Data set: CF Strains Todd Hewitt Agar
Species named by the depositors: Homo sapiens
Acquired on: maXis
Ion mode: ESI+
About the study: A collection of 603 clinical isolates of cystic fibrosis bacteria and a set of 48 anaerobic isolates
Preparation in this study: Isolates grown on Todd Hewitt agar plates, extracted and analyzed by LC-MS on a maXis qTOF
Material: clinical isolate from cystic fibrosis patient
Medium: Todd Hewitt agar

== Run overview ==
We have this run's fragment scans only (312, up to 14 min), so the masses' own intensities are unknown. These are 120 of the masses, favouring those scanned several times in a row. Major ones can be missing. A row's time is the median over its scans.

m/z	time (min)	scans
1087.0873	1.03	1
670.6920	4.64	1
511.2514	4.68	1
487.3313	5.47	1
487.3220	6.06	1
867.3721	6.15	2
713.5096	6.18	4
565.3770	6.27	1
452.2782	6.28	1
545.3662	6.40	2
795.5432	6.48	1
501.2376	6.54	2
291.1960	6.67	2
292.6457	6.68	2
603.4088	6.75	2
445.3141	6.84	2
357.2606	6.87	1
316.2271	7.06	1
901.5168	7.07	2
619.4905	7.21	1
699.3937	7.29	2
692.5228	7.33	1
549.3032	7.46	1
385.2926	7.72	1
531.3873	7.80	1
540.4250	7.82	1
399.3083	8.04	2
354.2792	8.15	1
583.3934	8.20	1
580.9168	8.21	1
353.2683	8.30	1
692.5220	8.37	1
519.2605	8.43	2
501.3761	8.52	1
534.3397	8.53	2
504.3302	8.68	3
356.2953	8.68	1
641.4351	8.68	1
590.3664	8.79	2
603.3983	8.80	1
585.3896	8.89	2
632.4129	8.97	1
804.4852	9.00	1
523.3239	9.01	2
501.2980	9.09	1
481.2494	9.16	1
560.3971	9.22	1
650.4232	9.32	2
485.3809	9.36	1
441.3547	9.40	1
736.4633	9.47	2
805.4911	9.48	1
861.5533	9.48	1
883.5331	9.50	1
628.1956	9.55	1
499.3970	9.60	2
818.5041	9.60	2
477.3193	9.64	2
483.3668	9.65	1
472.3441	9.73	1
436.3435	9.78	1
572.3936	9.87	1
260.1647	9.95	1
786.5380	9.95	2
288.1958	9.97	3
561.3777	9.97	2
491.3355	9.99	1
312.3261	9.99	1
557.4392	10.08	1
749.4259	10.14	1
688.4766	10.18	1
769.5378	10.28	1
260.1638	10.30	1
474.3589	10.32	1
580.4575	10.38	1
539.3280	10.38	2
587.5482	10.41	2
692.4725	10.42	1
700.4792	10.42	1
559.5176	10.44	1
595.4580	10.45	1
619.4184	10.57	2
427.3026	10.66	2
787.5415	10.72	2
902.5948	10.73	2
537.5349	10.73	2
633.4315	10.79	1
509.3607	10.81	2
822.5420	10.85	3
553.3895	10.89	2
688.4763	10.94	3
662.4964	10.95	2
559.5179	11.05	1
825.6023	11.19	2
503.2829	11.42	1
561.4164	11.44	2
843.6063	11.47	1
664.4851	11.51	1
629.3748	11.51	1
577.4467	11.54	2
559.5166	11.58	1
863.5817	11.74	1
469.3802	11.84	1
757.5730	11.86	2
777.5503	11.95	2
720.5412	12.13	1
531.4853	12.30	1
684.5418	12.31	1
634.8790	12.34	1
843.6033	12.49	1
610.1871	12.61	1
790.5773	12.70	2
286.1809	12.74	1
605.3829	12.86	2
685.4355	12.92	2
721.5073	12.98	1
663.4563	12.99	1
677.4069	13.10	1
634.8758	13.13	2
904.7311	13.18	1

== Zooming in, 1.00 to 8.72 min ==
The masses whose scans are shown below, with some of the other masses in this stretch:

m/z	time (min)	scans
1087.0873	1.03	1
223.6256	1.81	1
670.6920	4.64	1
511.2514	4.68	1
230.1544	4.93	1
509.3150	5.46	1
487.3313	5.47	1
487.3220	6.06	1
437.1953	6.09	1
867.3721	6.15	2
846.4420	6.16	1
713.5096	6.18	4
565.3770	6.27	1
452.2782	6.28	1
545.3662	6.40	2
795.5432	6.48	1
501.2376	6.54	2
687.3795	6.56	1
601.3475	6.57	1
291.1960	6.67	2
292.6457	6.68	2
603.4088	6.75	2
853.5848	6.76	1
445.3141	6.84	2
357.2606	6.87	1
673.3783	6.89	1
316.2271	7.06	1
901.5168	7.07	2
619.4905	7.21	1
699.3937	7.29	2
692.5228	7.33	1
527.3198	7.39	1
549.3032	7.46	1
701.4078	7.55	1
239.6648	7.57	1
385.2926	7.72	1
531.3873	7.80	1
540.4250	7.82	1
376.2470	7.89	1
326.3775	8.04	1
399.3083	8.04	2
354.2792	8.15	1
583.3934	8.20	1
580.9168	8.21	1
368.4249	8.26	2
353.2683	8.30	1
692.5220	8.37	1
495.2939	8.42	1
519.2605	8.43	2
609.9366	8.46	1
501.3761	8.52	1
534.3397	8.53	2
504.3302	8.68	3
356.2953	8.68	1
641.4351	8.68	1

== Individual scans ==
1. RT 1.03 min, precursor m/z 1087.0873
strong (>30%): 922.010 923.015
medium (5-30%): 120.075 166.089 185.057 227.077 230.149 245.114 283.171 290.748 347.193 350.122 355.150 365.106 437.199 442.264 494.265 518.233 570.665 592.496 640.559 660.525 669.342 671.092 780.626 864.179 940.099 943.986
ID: Ion formula probably C48H31O30+.

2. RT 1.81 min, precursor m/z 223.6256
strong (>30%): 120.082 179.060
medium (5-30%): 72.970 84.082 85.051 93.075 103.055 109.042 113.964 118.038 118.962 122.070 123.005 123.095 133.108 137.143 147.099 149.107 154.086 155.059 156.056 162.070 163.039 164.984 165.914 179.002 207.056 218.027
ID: Formula: undetermined. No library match.

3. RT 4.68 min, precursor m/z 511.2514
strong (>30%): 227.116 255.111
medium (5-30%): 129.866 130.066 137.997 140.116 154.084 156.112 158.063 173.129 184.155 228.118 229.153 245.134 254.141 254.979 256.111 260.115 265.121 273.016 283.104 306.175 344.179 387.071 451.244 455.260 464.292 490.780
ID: Likely formula C27H34N4O6 ([M+H]+, ion C27H35N4O6+). A better scan would help confirm this.
Peaks: m/z 130.066 C9H8N+; m/z 156.112 C7H14N3O+; m/z 173.129 C8H17N2O2+; m/z 227.116 C14H15N2O+; m/z 229.153 C11H21N2O3+; m/z 245.134 C19H17+; m/z 255.111 C15H15N2O2+; m/z 256.111 C19H14N+; m/z 265.121 C18H17O2+; m/z 283.104 C11H15N4O5+; m/z 344.179 C15H26N3O6+; m/z 455.260 C25H35N4O4+

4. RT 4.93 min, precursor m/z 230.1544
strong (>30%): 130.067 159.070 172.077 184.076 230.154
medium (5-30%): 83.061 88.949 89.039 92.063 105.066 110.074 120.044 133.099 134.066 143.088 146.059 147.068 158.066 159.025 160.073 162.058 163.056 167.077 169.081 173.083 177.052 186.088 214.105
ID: Low-mass fragments fit 89.039 C7H5+. Formula: undetermined. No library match.

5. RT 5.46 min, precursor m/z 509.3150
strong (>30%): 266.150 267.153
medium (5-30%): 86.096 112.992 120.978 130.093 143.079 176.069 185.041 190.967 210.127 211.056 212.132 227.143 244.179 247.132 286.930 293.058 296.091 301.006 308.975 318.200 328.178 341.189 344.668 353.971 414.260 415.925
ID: Ion formula probably C32H42N2NaO2+. A better scan would help confirm this.
Peaks: m/z 86.096 C5H12N+; m/z 143.079 C4H12N2NaO2+; m/z 176.069 C10H10NO2+; m/z 210.127 C15H16N+; m/z 227.143 C16H19O+; m/z 266.150 C16H21NNaO+; m/z 341.189 C25H25O+

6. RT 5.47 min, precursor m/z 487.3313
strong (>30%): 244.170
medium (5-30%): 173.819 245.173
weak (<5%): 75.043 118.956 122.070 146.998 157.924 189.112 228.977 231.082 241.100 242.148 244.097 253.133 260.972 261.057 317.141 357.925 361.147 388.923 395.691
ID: Ion formula probably C32H43N2O2+.
Peaks: m/z 75.043 C3H7O2+; m/z 241.100 C19H13+; m/z 244.170 C16H22NO+; m/z 253.133 C16H17N2O+

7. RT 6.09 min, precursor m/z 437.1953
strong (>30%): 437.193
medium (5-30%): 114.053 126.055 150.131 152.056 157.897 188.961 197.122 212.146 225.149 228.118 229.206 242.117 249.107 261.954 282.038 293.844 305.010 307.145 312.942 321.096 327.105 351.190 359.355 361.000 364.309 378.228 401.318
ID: Ion formula probably C24H30NaO6+. Another ion of the same compound would help confirm this.

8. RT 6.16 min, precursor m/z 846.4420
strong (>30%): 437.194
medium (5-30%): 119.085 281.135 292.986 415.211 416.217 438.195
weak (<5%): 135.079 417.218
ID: Ion formula probably C48H64NO12+. Another ion of the same compound would help confirm this.
Peaks: m/z 119.085 C9H11+; m/z 135.079 C9H11O+; m/z 281.135 C15H21O5+; m/z 415.211 C24H31O6+; m/z 437.194 C26H29O6+

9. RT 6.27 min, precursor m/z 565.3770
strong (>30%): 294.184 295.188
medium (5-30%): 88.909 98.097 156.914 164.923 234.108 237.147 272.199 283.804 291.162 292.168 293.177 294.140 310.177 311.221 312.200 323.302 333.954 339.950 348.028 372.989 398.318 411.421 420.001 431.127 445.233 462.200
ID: Ion formula probably C36H50N2NaO2+. Another ion of the same compound would help confirm this.
Peaks: m/z 98.097 C6H12N+

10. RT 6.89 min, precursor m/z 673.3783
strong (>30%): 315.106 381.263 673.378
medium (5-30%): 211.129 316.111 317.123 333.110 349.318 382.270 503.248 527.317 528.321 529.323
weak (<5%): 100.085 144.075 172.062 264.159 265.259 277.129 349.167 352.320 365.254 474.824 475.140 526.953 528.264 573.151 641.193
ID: [M+Na]+ of C32H58O13; a weak lead is Rha-Rha-C10-C10, CCCCCCCC(CC(=O)O)OC(=O)CC(CCCCCCC)OC1OC(C)C(O)C(O)C1OC1OC(C)C(O)C(O)C1O or something close to it. Likely class: Fatty Acyls.
Peaks: m/z 211.129 C10H20NaO3+; m/z 277.129 C12H21O7+; m/z 317.123 C14H21O8+; m/z 365.254 C18H37O7+; m/z 381.263 C22H37O5+; m/z 475.140 C18H28NaO13+; m/z 527.317 C26H48NaO9+; m/z 529.323 C24H49O12+; m/z 673.378 C32H58NaO13+ precursor

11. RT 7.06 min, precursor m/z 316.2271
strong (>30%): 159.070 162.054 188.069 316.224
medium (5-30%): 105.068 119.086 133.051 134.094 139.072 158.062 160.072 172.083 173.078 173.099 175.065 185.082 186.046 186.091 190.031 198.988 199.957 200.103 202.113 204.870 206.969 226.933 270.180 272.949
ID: Likely formula C20H29NO2 ([M+H]+, ion C20H30NO2+).

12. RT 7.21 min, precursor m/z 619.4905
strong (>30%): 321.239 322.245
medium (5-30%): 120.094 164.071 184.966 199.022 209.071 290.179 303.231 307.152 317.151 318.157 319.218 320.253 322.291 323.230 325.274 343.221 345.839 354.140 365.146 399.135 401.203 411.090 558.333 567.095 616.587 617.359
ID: Ion formula probably C38H67O6+. Some main peaks are unassigned, so the spectrum may be mixed.

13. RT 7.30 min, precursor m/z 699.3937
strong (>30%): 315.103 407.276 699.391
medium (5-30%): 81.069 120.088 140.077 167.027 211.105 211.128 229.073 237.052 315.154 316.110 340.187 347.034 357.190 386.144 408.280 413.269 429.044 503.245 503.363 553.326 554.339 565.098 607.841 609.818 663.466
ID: The ion is C34H60NaO13+. A better scan would help confirm this.

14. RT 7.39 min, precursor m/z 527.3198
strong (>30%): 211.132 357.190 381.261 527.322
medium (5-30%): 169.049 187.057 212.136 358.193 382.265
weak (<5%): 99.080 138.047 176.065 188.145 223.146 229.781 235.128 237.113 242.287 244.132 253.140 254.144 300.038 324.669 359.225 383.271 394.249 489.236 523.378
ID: [M+Na]+ of C26H48O9; probably Rha-C10-C10, CCCCCCCC(CC(=O)O)OC(=O)CC(CCCCCCC)OC1OC(C)C(O)C(O)C1O or a near isomer. Likely class: Fatty Acyls.
Peaks: m/z 99.080 C6H11O+; m/z 169.049 C8H9O4+; m/z 187.057 C6H12NaO5+; m/z 211.132 C12H19O3+; m/z 235.128 C12H20NaO3+; m/z 237.113 C13H17O4+; m/z 253.140 C12H22NaO4+; m/z 381.261 C20H38NaO5+; m/z 527.322 C26H48NaO9+ precursor

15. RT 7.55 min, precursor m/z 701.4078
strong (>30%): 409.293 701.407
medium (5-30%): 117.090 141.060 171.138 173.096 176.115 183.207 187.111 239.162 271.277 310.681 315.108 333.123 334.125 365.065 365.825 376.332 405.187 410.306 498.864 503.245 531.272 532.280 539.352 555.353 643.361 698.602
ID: Likely formula C34H62O13 ([M+Na]+, ion C34H62NaO13+). Likely class: Fatty Acyls.
Peaks: m/z 117.090 C6H13O2+; m/z 171.138 C10H19O2+; m/z 173.096 C12H13O+; m/z 187.111 C13H15O+; m/z 315.108 C14H19O8+; m/z 531.272 C24H44NaO11+; m/z 539.352 C28H52NaO8+; m/z 643.361 C31H56NaO12+; m/z 701.407 C34H62NaO13+ precursor

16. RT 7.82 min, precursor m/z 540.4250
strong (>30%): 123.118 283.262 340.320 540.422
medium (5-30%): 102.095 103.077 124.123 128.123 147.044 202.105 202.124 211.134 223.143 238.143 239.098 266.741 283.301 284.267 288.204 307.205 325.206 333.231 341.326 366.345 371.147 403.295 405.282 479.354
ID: Ion formula probably C31H58NO6+. A better scan would help confirm this.
Peaks: m/z 147.044 C9H7O2+; m/z 211.134 C12H19O3+; m/z 238.143 C13H20NO3+; m/z 283.262 C18H35O2+; m/z 340.320 C21H42NO2+; m/z 540.422 C31H58NO6+ precursor

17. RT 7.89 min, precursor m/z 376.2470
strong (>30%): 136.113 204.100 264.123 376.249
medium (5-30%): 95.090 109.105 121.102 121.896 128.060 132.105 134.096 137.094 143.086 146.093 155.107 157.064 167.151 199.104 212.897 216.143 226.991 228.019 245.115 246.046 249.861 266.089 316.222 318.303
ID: Ion formula probably C22H34NO4+.

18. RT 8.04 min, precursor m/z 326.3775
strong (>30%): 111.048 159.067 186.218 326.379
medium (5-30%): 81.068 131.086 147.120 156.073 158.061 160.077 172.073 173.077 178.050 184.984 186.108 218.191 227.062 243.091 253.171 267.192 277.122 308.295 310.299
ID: The ion is C22H48N+. A better scan would help confirm this. Some main peaks are unassigned, so the spectrum may be mixed.

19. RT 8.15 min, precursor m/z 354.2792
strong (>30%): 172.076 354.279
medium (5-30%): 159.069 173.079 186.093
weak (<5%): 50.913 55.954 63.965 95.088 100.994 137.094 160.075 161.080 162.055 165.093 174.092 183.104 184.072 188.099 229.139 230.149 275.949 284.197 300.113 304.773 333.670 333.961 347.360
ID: Likely formula C24H35NO ([M+H]+, ion C24H36NO+).
Peaks: m/z 160.075 C10H10NO+; m/z 172.076 C11H10NO+; m/z 174.092 C11H12NO+; m/z 354.279 C24H36NO+ precursor
Candidates for C24H35NO [M+H]+, with the chance of each: 0.10 CCCCCC=CCCCCCCCCc1cc(=O)c2ccccc2[nH]1 (in silico); 0.90 something else

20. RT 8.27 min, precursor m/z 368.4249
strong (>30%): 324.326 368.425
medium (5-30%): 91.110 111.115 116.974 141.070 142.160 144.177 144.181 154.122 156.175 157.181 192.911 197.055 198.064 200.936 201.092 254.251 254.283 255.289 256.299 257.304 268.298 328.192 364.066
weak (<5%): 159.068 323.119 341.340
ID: Likely formula C25H54N ([M]+, ion C25H54N+).

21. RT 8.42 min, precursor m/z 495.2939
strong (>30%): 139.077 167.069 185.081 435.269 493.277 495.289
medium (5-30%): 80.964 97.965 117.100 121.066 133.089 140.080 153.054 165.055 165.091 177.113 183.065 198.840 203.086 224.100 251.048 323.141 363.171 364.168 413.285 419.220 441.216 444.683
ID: Ion formula probably C27H43O8+.

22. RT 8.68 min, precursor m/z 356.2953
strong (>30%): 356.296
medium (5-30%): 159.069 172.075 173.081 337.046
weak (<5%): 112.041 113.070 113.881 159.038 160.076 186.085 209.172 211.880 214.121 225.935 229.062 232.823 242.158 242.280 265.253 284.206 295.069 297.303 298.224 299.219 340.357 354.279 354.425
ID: Likely formula C24H37NO ([M+H]+, ion C24H38NO+).

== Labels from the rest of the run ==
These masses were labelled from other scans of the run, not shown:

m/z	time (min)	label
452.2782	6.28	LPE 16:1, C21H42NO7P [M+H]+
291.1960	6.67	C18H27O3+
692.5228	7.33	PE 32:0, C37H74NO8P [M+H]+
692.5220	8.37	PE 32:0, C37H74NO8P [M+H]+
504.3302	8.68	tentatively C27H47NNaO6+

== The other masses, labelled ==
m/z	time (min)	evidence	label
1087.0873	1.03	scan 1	tentatively C48H31O30+
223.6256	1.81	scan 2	not assigned
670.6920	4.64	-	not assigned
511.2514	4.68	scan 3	probably C27H34N4O6 [M+H]+
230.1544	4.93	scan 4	not assigned
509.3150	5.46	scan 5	tentatively C32H42N2NaO2+
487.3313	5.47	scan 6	tentatively C32H43N2O2+
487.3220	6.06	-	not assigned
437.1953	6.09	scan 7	tentatively C24H30NaO6+
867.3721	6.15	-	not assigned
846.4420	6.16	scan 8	tentatively C48H64NO12+
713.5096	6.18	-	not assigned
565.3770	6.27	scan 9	tentatively C36H50N2NaO2+
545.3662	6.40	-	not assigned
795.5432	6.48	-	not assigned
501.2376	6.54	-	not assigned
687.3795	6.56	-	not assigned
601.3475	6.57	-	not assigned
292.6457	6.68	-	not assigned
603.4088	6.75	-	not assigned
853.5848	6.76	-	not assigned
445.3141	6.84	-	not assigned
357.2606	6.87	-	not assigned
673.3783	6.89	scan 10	tentatively Rha-Rha-C10-C10 or an isomer, C32H58O13 [M+Na]+
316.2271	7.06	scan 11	probably C20H29NO2 [M+H]+
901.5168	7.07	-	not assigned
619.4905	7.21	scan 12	tentatively C38H67O6+ (the spectrum may be mixed)
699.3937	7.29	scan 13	probably C34H60NaO13+
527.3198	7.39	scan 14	likely Rha-C10-C10 or an isomer, C26H48O9 [M+Na]+
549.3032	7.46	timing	probably [M+2Na-H]+ of the molecule that gives 527.3198 (likely Rha-C10-C10 or an isomer)
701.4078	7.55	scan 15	probably C34H62O13 [M+Na]+
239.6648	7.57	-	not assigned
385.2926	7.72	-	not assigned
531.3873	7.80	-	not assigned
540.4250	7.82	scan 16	tentatively C31H58NO6+
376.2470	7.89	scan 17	tentatively C22H34NO4+
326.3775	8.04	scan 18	probably C22H48N+ (the spectrum may be mixed)
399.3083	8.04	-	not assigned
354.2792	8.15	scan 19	probably C24H35NO [M+H]+
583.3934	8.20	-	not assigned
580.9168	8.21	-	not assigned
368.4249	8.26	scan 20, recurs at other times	probably C25H54N [M]+ (perhaps background, or a peak's tail)
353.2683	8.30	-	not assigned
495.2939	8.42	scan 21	tentatively C27H43O8+
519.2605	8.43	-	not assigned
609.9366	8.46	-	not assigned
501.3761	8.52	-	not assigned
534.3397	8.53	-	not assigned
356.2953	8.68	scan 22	probably C24H37NO [M+H]+
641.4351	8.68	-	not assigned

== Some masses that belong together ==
- At 7.39 min, 2 masses probably come from one molecule, likely Rha-C10-C10 or an isomer (C26H48O9): 527.3198 [M+Na]+ and 549.3032 [M+2Na-H]+.